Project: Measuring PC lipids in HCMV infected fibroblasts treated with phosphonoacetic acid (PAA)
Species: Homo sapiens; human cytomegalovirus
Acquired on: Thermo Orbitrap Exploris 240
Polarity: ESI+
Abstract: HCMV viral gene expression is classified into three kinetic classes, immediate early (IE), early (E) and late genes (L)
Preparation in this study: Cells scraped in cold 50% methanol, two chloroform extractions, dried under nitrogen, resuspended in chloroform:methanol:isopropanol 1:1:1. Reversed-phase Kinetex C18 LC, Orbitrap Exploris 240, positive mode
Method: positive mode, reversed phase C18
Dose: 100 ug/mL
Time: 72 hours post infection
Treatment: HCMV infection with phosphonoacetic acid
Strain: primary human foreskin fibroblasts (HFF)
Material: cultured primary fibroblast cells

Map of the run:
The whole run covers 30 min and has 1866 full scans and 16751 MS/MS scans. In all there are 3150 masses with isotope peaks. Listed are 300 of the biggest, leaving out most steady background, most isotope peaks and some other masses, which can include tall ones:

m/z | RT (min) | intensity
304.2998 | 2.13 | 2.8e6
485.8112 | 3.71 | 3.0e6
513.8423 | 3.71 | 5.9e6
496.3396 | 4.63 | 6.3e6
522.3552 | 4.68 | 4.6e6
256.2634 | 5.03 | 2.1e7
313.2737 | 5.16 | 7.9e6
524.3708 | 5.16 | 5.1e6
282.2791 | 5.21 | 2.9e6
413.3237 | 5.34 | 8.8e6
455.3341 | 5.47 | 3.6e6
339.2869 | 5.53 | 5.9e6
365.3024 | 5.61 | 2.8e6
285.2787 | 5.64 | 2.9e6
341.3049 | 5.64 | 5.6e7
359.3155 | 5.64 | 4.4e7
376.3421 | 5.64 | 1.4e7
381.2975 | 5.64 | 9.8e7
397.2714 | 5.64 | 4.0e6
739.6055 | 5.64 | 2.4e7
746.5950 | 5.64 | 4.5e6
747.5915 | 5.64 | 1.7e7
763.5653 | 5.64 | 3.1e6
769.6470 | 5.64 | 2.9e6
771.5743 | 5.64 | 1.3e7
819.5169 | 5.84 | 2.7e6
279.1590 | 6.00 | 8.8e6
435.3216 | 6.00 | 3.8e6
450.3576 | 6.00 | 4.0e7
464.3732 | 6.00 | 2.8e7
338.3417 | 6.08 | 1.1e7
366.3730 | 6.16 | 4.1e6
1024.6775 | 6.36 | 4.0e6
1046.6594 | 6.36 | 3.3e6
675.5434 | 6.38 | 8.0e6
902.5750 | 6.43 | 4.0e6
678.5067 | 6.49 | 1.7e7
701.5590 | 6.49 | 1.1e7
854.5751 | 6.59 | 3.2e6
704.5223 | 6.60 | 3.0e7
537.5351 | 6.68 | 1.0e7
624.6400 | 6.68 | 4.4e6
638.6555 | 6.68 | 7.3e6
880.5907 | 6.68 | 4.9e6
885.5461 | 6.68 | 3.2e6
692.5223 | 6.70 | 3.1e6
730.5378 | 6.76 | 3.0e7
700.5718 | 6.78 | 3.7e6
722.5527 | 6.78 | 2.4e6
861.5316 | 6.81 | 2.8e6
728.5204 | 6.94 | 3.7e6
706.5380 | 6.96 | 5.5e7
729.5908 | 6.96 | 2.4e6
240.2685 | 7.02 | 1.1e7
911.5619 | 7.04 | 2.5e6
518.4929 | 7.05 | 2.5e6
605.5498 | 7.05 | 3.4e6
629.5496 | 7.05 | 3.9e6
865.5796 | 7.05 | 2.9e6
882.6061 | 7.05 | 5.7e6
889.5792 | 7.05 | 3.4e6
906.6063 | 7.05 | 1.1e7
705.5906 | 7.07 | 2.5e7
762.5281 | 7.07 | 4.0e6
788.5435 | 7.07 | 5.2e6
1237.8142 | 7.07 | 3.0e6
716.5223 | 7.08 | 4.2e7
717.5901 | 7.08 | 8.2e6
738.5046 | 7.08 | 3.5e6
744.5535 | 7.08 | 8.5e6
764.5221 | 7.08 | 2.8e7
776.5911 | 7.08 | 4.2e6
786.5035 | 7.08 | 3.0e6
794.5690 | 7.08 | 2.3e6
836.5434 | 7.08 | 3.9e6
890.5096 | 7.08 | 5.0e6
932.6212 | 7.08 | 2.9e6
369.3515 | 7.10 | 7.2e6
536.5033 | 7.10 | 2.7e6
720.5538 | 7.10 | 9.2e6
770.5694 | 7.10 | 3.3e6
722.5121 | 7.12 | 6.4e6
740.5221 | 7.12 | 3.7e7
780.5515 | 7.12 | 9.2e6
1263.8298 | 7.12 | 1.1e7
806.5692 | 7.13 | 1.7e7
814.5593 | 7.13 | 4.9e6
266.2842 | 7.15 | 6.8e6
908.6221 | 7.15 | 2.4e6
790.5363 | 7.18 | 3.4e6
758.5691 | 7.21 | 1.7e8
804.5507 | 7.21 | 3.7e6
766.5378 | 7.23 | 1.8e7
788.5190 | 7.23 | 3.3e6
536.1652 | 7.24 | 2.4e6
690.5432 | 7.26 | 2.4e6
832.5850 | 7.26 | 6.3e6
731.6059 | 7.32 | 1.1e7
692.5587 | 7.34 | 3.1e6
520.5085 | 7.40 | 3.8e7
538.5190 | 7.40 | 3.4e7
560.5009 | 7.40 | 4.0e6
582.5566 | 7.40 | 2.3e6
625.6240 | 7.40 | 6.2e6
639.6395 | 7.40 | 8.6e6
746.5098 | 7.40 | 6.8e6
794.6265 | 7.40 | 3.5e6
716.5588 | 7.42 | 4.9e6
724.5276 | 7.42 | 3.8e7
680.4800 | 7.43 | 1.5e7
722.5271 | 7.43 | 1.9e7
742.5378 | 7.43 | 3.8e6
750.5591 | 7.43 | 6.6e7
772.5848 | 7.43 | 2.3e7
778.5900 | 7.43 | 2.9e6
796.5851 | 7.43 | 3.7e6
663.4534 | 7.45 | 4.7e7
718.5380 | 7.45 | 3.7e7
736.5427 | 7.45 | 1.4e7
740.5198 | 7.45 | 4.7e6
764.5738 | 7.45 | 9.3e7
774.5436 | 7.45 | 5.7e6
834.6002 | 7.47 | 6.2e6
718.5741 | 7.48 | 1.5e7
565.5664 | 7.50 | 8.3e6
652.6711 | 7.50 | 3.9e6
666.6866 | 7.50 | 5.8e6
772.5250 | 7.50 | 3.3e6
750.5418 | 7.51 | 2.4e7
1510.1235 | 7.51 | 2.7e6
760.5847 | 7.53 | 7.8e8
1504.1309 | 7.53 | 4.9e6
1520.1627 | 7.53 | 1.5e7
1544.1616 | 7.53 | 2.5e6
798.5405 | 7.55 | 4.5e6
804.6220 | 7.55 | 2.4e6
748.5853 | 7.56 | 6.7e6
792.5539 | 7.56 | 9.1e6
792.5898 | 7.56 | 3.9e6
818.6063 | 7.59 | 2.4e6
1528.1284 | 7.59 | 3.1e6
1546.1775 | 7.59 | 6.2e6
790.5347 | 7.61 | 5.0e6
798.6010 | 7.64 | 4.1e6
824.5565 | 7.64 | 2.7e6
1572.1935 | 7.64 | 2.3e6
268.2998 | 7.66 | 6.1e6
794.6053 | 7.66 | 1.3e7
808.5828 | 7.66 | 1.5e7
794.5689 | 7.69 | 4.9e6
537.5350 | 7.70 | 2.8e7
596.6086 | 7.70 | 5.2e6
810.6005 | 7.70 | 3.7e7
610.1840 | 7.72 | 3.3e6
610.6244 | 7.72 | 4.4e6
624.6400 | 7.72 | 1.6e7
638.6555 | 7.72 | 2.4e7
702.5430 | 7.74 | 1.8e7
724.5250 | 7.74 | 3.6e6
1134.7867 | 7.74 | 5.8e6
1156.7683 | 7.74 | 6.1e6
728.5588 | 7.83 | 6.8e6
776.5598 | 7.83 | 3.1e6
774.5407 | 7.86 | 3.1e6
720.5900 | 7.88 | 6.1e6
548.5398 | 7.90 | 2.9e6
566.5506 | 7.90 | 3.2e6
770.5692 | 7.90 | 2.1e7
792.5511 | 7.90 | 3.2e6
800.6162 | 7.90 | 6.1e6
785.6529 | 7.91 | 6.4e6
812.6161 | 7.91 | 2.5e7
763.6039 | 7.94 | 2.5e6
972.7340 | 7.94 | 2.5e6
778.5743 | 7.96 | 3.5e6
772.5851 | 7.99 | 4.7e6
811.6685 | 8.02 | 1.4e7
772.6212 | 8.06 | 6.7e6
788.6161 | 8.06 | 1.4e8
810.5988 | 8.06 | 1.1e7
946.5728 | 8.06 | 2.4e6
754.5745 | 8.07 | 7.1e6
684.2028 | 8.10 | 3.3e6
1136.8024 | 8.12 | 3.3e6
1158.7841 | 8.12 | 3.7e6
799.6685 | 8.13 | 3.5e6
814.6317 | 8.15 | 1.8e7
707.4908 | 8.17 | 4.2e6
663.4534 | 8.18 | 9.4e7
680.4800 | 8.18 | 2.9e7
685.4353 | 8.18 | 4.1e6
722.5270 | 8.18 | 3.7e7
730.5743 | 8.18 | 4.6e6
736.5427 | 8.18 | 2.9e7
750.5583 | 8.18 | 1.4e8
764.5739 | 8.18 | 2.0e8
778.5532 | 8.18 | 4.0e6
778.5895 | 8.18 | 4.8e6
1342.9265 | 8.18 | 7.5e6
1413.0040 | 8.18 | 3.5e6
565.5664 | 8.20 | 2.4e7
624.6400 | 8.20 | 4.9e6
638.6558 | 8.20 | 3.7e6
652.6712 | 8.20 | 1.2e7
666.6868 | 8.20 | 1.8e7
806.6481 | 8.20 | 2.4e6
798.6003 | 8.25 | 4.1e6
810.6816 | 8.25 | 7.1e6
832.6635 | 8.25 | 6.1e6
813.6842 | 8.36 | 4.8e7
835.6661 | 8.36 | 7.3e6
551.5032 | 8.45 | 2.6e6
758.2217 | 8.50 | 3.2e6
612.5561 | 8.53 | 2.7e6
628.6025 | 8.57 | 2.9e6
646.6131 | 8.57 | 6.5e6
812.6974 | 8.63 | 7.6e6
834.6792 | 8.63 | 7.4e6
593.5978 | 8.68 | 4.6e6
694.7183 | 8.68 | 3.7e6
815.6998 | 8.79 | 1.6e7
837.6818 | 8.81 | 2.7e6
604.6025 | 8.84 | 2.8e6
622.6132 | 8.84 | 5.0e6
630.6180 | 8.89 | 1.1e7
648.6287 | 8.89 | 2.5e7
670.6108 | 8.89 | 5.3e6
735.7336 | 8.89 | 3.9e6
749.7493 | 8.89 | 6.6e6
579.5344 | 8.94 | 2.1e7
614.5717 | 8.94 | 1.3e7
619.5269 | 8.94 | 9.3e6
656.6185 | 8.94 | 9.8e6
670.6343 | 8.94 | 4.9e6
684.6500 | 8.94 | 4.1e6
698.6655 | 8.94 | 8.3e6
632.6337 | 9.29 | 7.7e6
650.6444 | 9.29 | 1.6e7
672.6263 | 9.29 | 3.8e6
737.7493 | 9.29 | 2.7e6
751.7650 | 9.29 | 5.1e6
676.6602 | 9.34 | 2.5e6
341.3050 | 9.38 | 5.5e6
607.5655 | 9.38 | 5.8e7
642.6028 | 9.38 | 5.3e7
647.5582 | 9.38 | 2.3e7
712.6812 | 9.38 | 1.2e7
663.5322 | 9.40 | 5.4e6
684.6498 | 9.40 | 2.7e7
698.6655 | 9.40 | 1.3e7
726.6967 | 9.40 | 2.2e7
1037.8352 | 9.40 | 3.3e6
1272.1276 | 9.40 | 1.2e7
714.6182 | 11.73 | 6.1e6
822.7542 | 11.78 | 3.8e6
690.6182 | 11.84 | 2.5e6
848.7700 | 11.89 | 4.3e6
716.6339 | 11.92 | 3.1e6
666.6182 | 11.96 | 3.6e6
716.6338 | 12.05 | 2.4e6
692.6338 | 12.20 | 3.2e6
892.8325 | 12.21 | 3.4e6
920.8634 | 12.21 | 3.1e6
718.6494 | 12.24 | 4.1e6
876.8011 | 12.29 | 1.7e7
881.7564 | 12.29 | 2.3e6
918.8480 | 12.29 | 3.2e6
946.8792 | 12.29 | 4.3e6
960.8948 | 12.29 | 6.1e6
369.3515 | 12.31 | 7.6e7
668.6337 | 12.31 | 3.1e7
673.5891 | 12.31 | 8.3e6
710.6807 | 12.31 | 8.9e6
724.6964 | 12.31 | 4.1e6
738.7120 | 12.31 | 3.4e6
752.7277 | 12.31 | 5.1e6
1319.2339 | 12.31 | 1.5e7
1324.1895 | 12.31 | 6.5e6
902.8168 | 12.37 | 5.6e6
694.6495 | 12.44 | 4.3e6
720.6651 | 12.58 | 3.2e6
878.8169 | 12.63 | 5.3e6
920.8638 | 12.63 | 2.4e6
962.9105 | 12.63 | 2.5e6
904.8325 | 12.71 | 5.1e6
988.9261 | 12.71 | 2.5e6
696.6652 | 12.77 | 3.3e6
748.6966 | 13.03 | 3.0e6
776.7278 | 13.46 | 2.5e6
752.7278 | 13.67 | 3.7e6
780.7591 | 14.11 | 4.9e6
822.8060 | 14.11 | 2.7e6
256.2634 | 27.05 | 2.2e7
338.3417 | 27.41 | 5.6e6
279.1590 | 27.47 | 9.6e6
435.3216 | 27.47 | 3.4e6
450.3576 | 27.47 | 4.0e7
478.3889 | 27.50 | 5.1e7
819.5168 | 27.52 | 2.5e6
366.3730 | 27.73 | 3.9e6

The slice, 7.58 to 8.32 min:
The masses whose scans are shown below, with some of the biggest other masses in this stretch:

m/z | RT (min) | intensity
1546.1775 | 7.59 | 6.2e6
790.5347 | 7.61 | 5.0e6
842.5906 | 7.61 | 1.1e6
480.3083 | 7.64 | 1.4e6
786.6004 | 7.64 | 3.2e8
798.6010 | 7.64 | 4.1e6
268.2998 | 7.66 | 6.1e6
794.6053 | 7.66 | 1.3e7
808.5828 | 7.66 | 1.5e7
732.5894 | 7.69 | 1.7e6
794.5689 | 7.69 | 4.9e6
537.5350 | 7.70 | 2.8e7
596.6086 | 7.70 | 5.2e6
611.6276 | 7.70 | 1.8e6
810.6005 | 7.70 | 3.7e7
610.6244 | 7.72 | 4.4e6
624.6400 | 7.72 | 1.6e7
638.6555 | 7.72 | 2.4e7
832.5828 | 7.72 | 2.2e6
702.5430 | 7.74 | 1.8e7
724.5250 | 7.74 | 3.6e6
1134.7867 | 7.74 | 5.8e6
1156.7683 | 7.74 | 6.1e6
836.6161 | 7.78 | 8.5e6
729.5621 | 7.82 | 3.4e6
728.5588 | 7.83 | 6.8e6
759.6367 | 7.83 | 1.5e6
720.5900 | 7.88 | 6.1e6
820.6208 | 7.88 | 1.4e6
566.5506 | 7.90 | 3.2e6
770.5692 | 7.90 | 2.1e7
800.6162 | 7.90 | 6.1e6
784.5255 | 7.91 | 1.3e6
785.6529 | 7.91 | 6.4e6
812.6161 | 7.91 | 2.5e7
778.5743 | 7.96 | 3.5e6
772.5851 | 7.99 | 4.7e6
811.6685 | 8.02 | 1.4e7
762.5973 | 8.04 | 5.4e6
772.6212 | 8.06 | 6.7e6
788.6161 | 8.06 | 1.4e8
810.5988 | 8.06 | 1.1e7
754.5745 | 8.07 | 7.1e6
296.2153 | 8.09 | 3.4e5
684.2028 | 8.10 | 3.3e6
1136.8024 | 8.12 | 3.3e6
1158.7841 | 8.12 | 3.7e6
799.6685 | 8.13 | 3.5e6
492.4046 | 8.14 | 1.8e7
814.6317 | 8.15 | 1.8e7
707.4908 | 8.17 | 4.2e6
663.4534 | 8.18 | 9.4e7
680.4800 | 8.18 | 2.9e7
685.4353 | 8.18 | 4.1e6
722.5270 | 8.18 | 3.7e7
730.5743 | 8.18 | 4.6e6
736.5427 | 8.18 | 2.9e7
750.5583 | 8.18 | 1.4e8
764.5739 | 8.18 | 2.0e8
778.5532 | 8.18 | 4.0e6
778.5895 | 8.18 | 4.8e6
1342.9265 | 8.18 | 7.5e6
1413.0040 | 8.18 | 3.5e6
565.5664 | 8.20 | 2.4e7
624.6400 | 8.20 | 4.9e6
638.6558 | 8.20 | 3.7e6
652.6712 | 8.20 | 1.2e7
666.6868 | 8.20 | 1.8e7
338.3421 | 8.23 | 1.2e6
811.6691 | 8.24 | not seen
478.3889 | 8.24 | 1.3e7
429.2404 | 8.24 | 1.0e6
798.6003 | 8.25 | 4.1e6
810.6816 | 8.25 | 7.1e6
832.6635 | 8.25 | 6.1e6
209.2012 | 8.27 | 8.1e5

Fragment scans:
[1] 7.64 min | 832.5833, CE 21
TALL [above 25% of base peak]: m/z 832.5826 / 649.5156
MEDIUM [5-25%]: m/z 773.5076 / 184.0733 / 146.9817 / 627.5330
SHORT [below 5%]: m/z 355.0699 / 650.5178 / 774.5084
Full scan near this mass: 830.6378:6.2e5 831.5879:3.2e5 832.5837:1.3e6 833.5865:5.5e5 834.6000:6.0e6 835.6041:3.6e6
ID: Likely formula C46H84NO8P ([M+Na]+, ion C46H84NNaO8P+). Class: Glycerophospholipids.
Fragment ions:
  m/z 146.9817 C2H5NaO4P+
  m/z 773.5076 C43H75NaO8P+ (loss of C3H9N)
  m/z 832.5826 C46H84NNaO8P+ precursor

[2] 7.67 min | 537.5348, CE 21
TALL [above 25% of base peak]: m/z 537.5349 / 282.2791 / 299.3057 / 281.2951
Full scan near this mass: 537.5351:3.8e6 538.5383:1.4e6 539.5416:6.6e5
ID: The ion is C34H69N2O2+. Class: Fatty Acyls.
Fragment ions:
  m/z 281.2951 C18H37N2+
  m/z 282.2791 C18H36NO+
  m/z 299.3057 C18H39N2O+
  m/z 537.5349 C34H69N2O2+ precursor

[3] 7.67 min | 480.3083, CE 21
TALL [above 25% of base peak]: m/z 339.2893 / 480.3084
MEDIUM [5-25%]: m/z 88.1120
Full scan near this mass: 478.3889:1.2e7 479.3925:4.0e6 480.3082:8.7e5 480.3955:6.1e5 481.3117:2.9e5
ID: LPE 18:1, C23H46NO7P, [M+H]+; lysophosphatidylethanolamine by its class-specific fragments. The chain is known only by its carbons and double bonds.
Fragment ions:
  m/z 88.1120 C5H14N+
  m/z 339.2893 C21H39O3+ (loss of C2H8NO4P)
  m/z 480.3084 C23H47NO7P+ precursor

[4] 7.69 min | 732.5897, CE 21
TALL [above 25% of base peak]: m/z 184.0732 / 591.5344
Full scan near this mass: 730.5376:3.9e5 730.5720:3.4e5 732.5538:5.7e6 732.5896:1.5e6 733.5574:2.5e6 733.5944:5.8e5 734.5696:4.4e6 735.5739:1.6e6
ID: Lipid PC O-33:1 (C41H82NO7P, [M+H]+); chains and positions are not fixed.
Fragment ions:
  m/z 184.0732 C5H15NO4P+
  m/z 591.5344 C38H71O4+

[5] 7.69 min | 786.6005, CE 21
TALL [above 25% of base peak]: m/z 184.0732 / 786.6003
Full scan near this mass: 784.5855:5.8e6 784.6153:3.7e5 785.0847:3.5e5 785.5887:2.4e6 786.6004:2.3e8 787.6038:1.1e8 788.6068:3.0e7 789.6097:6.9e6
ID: The ion is C44H85NO8P+. Class: Glycerophospholipids.
Fragment ions:
  m/z 184.0732 C5H15NO4P+
  m/z 786.6003 C44H85NO8P+ precursor

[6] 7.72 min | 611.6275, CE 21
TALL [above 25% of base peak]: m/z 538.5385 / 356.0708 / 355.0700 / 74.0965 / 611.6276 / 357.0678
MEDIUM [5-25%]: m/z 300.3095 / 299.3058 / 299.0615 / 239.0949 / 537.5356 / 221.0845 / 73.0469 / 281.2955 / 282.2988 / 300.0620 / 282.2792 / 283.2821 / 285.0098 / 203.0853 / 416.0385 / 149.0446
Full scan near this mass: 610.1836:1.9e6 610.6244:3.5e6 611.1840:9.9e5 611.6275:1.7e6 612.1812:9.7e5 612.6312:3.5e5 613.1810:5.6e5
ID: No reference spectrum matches. Formula: undetermined. The spectrum may be mixed.

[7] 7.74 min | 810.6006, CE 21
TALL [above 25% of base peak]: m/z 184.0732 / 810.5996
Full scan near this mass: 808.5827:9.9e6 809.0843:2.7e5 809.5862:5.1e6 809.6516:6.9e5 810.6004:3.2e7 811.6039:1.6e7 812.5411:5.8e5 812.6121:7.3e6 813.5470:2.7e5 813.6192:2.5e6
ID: Appears at about the same time as scan 1, and together they fit one molecule, C46H84NO8P, as [M+Na]+ there and [M+H]+ here. Lipid PC 38:4 (C46H84NO8P, [M+H]+); chains and positions are not fixed.
Fragment ions:
  m/z 184.0732 C5H15NO4P+
  m/z 810.5996 C46H85NO8P+ precursor

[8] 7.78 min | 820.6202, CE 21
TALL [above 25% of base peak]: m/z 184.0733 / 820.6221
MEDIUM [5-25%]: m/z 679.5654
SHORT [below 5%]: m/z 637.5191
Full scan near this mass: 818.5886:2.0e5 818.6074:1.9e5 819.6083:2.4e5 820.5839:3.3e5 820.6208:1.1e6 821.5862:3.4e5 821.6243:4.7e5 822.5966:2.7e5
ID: ether phosphatidylcholine; PC O-40:6; C48H86NO7P; [M+H]+. Only the total of carbons and double bonds is known.
Fragment ions:
  m/z 184.0733 C5H15NO4P+
  m/z 637.5191 C42H69O4+
  m/z 820.6221 C48H87NO7P+ precursor

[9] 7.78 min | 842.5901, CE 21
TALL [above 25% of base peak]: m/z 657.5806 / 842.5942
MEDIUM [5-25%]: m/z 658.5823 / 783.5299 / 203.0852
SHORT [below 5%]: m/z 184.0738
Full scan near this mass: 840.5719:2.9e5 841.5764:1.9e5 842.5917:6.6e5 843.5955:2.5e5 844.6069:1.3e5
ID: Best ion formula, uncertain: C46H85NO10P+. Class: Glycerophospholipids.
Fragment ions:
  m/z 184.0738 C5H15NO4P+
  m/z 203.0852 C16H11+
  m/z 657.5806 C43H77O4+ (loss of C3H8NO6P)
  m/z 842.5942 C46H85NO10P+ precursor

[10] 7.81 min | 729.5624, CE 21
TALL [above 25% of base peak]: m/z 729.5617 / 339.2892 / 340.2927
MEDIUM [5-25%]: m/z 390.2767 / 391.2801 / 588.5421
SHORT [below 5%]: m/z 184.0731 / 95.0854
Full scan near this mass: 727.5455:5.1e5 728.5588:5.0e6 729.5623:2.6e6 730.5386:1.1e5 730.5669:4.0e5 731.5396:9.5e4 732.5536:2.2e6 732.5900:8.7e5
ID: The ion is C41H79NO7P+. The selected precursor is its M+1 isotope peak.

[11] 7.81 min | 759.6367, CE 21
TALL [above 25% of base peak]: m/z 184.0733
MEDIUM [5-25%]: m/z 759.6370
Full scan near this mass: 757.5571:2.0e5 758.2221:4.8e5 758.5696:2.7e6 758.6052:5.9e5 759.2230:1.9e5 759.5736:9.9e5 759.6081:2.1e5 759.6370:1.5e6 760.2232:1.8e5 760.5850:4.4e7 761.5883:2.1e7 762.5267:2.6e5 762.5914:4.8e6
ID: Lipid SM 38:1;O2 (C43H87N2O6P, [M+H]+); chains and positions are not fixed.
Fragment ions:
  m/z 184.0733 C5H15NO4P+
  m/z 759.6370 C43H88N2O6P+ precursor

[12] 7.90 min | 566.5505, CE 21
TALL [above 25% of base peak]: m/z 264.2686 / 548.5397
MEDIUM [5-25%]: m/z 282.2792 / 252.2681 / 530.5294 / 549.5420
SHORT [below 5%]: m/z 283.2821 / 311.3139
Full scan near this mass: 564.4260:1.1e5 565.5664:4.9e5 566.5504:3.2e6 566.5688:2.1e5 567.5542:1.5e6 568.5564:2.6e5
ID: Fragments are those of a ceramide. Mass fits Cer 18:1;O2/18:0, C36H71NO3, as [M+H]+. Double-bond positions are not determined.
Fragment ions:
  m/z 252.2681 C17H34N+
  m/z 264.2686 C18H34N+
  m/z 282.2792 C18H36NO+
  m/z 530.5294 C36H68NO+ (loss of 2 H2O)
  m/z 548.5397 C36H70NO2+ (loss of H2O)

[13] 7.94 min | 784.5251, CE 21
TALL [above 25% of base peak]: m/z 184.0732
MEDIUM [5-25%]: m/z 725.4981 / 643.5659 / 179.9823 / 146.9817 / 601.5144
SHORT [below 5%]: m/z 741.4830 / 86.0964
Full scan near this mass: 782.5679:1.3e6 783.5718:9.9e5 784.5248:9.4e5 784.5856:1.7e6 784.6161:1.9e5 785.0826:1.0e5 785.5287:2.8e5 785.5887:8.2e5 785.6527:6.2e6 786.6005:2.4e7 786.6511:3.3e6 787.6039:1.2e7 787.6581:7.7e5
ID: Best ion formula, uncertain: C44H76NNaO7P+. The spectrum may be mixed.
Fragment ions:
  m/z 86.0964 C5H12N+
  m/z 146.9817 C2H5NaO4P+
  m/z 179.9823 C5H4NNaO3P+
  m/z 643.5659 C42H75O4+ (loss of C2HNNaO3P)
  m/z 741.4830 C42H71NaO7P+ (loss of C2H5N)

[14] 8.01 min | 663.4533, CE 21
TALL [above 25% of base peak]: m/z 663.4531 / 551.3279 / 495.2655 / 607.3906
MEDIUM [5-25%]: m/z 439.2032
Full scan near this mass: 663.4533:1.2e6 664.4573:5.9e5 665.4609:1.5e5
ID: [M+H]+, C42H63O4P, CC(C)(C)c1ccc(OP(=O)(Oc2ccc(C(C)(C)C)cc2C(C)(C)C)Oc2ccc(C(C)(C)C)cc2C(C)(C)C)c(C(C)(C)C)c1, Tris(2,4-di-tert-butylphenyl)phosphate [level 2] Isomers are not excluded. Compound class: Organic phosphoric acids and derivatives.
Fragment ions:
  m/z 439.2032 C26H32O4P+
  m/z 495.2655 C30H40O4P+ (loss of C12H24)
  m/z 551.3279 C34H48O4P+ (loss of C8H16)
  m/z 607.3906 C38H56O4P+ (loss of C4H8)
  m/z 663.4531 C42H64O4P+ precursor

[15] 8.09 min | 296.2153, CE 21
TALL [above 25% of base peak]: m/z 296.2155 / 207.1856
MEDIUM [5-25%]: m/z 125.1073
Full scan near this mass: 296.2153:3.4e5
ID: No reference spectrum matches. Tentative formulas, best first: C16H30N3S+ 0.79. If C16H30N3S+: fragments: 207.1856 C13H23N2+, 125.1073 C7H13N2+.

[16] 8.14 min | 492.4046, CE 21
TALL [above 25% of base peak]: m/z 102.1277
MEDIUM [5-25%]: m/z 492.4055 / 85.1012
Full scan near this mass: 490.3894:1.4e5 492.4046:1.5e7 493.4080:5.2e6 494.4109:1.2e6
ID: Tentatively CCCCCCNC(=O)CCC(C)C1CCC2C3C(O)CC4CC(O)CCC4(C)C3CC(O)C12C (C30H53NO4, [M+H]+).
Fragment ions:
  m/z 85.1012 C6H13+
  m/z 102.1277 C6H16N+
  m/z 492.4055 C30H54NO4+ precursor
Structure candidates for C30H53NO4 [M+H]+, most likely first:
  CCCCCCNC(=O)CCC(C)C1CCC2C3C(O)CC4CC(O)CCC4(C)C3CC(O)C12C 0.51
  CCCCCCNC(=O)CCC(C)C1CCC2C3C(O)C(O)C4CC(O)CCC4(C)C3CCC12C (in silico) 0.04
  not listed 0.45

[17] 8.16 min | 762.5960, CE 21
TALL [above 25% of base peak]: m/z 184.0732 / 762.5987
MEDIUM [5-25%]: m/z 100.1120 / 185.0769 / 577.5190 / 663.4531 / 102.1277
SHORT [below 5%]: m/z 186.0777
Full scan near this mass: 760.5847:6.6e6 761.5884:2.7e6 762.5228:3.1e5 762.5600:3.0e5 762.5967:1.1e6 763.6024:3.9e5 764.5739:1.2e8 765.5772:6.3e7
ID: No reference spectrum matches. Formula: undetermined.

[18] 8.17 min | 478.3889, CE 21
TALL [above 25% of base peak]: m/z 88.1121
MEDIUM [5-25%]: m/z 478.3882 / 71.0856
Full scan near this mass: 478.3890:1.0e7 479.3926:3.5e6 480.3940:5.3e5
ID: Best ion formula, uncertain: C29H52NO4+.
Fragment ions:
  m/z 71.0856 C5H11+
  m/z 88.1121 C5H14N+
  m/z 478.3882 C29H52NO4+ precursor

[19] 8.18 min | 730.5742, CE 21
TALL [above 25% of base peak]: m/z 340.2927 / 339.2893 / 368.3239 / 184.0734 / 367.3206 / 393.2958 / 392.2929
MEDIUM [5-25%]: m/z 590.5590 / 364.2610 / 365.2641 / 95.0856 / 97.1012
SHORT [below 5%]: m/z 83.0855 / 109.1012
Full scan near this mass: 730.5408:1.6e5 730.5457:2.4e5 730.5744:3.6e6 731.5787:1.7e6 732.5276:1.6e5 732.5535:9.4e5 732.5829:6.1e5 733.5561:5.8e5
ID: The ion is C41H81NO7P+. Class: Glycerophospholipids.
Fragment ions:
  m/z 83.0855 C6H11+
  m/z 95.0856 C7H11+
  m/z 97.1012 C7H13+
  m/z 109.1012 C8H13+
  m/z 184.0734 C5H15NO4P+
  m/z 339.2893 C21H39O3+
  m/z 364.2610 C18H39NO4P+
  m/z 367.3206 C23H43O3+
  m/z 392.2929 C20H43NO4P+

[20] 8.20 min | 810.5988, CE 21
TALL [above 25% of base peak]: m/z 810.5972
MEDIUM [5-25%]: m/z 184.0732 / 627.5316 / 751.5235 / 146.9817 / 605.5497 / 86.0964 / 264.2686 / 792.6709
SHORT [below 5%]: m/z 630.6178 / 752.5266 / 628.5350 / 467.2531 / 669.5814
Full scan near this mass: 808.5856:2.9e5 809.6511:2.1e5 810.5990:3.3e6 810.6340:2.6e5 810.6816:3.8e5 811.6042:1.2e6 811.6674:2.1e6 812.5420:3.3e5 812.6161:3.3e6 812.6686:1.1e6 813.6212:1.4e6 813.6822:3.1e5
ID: The ion is C44H86NNaO8P+. A better scan would help confirm this.
Fragment ions:
  m/z 86.0964 C5H12N+
  m/z 146.9817 C2H5NaO4P+
  m/z 264.2686 C18H34N+
  m/z 467.2531 C23H41NaO6P+
  m/z 605.5497 C39H73O4+
  m/z 627.5316 C39H72NaO4+ (loss of C5H14NO4P)
  m/z 630.6178 C42H80NO2+ (loss of C2H6NaO6P)
  m/z 751.5235 C41H77NaO8P+ (loss of C3H9N)
  m/z 810.5972 C44H86NNaO8P+ precursor

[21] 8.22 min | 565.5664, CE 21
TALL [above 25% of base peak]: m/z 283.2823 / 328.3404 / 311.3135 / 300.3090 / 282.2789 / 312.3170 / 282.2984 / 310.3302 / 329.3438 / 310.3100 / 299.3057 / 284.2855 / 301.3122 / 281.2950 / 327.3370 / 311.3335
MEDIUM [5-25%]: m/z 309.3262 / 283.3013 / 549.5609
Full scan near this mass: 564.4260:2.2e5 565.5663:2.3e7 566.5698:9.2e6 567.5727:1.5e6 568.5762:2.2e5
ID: The ion is C36H73N2O2+. Some main peaks are unassigned, so the spectrum may be mixed.

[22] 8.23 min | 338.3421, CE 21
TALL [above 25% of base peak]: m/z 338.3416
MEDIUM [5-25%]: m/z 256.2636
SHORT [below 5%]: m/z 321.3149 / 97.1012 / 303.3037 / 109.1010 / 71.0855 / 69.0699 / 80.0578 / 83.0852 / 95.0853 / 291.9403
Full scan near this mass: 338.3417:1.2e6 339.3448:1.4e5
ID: Likely formula C22H43NO ([M+H]+, ion C22H44NO+).
Fragment ions:
  m/z 69.0699 C5H9+
  m/z 71.0855 C5H11+
  m/z 83.0852 C6H11+
  m/z 95.0853 C7H11+
  m/z 97.1012 C7H13+
  m/z 109.1010 C8H13+
  m/z 256.2636 C16H34NO+ (loss of C6H10)
  m/z 303.3037 C22H39+ (loss of H2O + NH3)
  m/z 321.3149 C22H41O+ (loss of NH3)
  m/z 338.3416 C22H44NO+ precursor
Structure candidates for C22H43NO [M+H]+, most likely first:
  N-cyclohexylhexadecanamide, CCCCCCCCCCCCCCCC(=O)NC1CCCCC1 0.11
  not listed 0.89

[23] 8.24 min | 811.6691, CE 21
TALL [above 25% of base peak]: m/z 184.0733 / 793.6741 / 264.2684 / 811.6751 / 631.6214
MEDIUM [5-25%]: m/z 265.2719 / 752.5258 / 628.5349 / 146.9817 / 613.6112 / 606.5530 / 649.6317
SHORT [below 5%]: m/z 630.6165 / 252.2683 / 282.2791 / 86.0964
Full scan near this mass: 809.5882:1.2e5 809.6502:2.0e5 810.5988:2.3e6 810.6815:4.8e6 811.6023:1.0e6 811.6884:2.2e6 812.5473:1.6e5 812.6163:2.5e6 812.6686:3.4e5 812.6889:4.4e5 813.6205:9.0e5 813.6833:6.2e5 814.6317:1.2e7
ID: A weak lead: SM 42:3;O2, C47H91N2O6P, [M+H]+.

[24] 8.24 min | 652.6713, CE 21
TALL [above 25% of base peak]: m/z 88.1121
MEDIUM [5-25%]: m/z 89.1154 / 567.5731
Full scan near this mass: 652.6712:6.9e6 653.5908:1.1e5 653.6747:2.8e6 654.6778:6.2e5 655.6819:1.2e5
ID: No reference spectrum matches. Tentative formulas, best first: C41H86N3O2+ 0.14.

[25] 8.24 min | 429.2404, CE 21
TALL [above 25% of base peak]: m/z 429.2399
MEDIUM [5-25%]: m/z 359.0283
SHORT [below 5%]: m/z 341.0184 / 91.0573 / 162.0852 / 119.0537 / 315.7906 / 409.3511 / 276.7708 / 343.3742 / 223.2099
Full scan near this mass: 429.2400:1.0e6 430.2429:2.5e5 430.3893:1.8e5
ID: Likely siloxane background ion. A better scan would help confirm this.

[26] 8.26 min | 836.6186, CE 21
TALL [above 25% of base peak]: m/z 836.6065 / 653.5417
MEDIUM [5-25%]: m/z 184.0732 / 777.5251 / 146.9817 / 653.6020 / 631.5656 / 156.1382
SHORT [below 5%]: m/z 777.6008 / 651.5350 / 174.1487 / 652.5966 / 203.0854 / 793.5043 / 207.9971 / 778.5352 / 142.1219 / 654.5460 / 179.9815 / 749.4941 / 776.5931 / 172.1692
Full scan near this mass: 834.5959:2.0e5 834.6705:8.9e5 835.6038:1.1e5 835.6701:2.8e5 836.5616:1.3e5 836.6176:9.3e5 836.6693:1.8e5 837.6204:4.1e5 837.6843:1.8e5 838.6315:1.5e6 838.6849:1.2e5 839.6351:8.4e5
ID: Likely the lipid PC 40:5 (C48H86NO8P, [M+H]+).
Fragment ions:
  m/z 142.1219 C8H16NO+
  m/z 156.1382 C9H18NO+
  m/z 172.1692 C10H22NO+
  m/z 174.1487 C9H20NO2+
  m/z 184.0732 C5H15NO4P+
  m/z 203.0854 C16H11+
  m/z 631.5656 C41H75O4+
  m/z 651.5350 C43H71O4+
  m/z 776.5931 C46H83NO6P+ (loss of C2H4O2)
  m/z 777.6008 C46H84NO6P+•
  m/z 836.6065 C48H87NO8P+ precursor

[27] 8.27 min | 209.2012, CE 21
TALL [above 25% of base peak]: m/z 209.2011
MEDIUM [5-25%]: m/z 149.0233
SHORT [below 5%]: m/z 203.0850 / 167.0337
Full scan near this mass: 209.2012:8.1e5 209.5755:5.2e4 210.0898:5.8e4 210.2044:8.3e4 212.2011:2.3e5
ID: Best ion formula, uncertain: C13H25N2+. May be an in-source fragment.

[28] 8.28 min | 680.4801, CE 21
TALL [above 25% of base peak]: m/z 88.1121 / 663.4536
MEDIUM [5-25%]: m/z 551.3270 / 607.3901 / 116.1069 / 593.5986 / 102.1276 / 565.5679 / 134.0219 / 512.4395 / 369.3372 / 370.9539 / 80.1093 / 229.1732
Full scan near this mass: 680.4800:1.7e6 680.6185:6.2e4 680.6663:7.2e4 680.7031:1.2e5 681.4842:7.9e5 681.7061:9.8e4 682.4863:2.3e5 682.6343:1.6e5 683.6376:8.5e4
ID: This mass peaks at the same time as that of scan 14, and together they fit one molecule, C42H63O4P, as [M+H]+ there and [M+NH4]+ here. That would make the ion C42H67NO4P+.
Fragment ions:
  m/z 551.3270 C34H48O4P+ (loss of C8H19N)
  m/z 607.3901 C38H56O4P+ (loss of C4H11N)
  m/z 663.4536 C42H64O4P+ (loss of NH3)

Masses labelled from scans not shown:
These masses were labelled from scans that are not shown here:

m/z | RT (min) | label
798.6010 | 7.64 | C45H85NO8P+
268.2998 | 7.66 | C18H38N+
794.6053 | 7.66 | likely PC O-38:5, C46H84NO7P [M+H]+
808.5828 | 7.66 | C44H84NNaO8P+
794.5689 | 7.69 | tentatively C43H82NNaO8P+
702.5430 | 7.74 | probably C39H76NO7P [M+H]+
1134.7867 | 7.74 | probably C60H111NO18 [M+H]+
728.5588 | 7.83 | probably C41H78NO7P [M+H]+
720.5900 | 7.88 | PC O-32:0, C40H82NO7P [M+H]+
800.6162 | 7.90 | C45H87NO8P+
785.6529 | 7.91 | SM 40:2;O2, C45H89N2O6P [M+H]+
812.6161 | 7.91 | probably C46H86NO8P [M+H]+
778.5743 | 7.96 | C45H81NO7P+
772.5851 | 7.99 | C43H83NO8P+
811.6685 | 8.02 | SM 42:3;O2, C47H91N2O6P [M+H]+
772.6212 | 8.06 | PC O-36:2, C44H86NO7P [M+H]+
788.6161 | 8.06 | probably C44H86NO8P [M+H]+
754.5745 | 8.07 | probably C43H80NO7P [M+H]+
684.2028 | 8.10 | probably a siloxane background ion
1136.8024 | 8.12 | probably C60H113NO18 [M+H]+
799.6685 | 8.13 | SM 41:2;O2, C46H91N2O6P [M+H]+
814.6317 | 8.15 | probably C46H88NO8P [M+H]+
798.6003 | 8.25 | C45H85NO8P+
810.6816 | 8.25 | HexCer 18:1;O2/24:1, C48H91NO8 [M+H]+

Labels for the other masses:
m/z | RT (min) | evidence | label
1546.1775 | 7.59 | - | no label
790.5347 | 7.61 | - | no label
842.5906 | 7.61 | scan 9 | tentatively C46H85NO10P+
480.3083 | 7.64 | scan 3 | LPE 18:1, C23H46NO7P [M+H]+
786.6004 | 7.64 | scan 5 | C44H85NO8P+
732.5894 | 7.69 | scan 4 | PC O-33:1, C41H82NO7P [M+H]+
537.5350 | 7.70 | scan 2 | C34H69N2O2+
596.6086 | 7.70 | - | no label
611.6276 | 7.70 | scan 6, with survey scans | probably an isotope peak of 610.6244
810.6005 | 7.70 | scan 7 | PC 38:4, C46H84NO8P [M+H]+
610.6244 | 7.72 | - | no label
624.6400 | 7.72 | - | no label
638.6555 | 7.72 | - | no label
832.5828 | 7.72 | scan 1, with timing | probably [M+Na]+ of the molecule that gives 810.6005 (PC 38:4)
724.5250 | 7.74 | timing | probably [M+Na]+ of the molecule that gives 702.5430 (C39H76NO7P)
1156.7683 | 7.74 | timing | probably [M+Na]+ of the molecule that gives 1134.7867 (C60H111NO18)
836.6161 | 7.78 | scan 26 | likely PC 40:5, C48H86NO8P [M+H]+
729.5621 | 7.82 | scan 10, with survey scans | probably an isotope peak of 728.5588
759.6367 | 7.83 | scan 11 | SM 38:1;O2, C43H87N2O6P [M+H]+
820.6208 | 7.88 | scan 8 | PC O-40:6, C48H86NO7P [M+H]+
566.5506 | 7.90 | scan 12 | Cer 18:1;O2/18:0, C36H71NO3 [M+H]+
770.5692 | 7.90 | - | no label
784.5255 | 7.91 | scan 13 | tentatively C44H76NNaO7P+ (the spectrum may be mixed)
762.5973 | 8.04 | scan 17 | no label
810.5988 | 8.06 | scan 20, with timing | probably [M+Na]+ of the molecule that gives 788.6161 (C44H86NO8P)
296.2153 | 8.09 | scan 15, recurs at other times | no label (perhaps background, or a peak's tail)
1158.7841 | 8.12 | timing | probably [M+Na]+ of the molecule that gives 1136.8024 (C60H113NO18)
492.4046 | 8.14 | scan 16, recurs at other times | tentatively CCCCCCNC(=O)CCC(C)C1CCC2C3C(O)CC4CC(O)CCC4(C)C3CC(O)C12C, C30H53NO4 [M+H]+ (perhaps background, or a peak's tail)
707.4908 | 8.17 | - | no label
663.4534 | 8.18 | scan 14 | putatively Tris(2,4-di-tert-butylphenyl)phosphate, C42H63O4P [M+H]+, usually a lab contaminant
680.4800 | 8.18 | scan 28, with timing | probably [M+NH4]+ of the molecule that gives 663.4534 (putatively Tris(2,4-di-tert-butylphenyl)phosphate), usually a lab contaminant
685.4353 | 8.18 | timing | probably [M+Na]+ of the molecule that gives 663.4534 (putatively Tris(2,4-di-tert-butylphenyl)phosphate), usually a lab contaminant
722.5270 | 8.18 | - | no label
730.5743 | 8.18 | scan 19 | C41H81NO7P+
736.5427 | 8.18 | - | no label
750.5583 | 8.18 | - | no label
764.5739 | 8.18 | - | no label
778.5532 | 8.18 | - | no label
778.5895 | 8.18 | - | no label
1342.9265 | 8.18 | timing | probably [2M+NH4]+ of the molecule that gives 663.4534 (putatively Tris(2,4-di-tert-butylphenyl)phosphate), usually a lab contaminant
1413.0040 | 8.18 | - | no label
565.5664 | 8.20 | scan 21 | probably C36H73N2O2+ (the spectrum may be mixed)
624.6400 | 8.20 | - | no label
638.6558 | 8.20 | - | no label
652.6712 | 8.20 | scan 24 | no label
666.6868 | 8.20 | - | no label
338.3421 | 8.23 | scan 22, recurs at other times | probably C22H43NO [M+H]+ (perhaps background, or a peak's tail)
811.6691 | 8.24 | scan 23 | tentatively SM 42:3;O2, C47H91N2O6P [M+H]+ (not in the survey scan, so doubtful)
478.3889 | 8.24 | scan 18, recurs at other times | tentatively C29H52NO4+ (perhaps background, or a peak's tail)
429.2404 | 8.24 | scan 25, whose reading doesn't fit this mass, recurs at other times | no label (perhaps background, or a peak's tail)
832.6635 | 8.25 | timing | probably [M+Na]+ of the molecule that gives 810.6816 (HexCer 18:1;O2/24:1)
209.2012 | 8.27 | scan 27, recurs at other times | tentatively C13H25N2+ (perhaps background, or a peak's tail)

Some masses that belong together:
- At 7.70 min, 2 masses probably come from one molecule, PC 38:4 (C46H84NO8P): 810.6005 [M+H]+ and 832.5828 [M+Na]+.
- At 7.74 min, 2 masses probably come from one molecule, C39H76NO7P: 702.5430 [M+H]+ and 724.5250 [M+Na]+.
- At 7.74 min, 2 masses probably come from one molecule, C60H111NO18: 1134.7867 [M+H]+ and 1156.7683 [M+Na]+.
- At 8.06 min, 2 masses probably come from one molecule, C44H86NO8P: 788.6161 [M+H]+ and 810.5988 [M+Na]+.
- At 8.12 min, 2 masses probably come from one molecule, C60H113NO18: 1136.8024 [M+H]+ and 1158.7841 [M+Na]+.
- At 8.18 min, 4 masses probably come from one molecule, putatively Tris(2,4-di-tert-butylphenyl)phosphate (C42H63O4P), usually a lab contaminant: 663.4534 [M+H]+, 685.4353 [M+Na]+, 680.4800 [M+NH4]+ and 1342.9265 [2M+NH4]+.
- At 8.25 min, 2 masses probably come from one molecule, HexCer 18:1;O2/24:1 (C48H91NO8): 810.6816 [M+H]+ and 832.6635 [M+Na]+.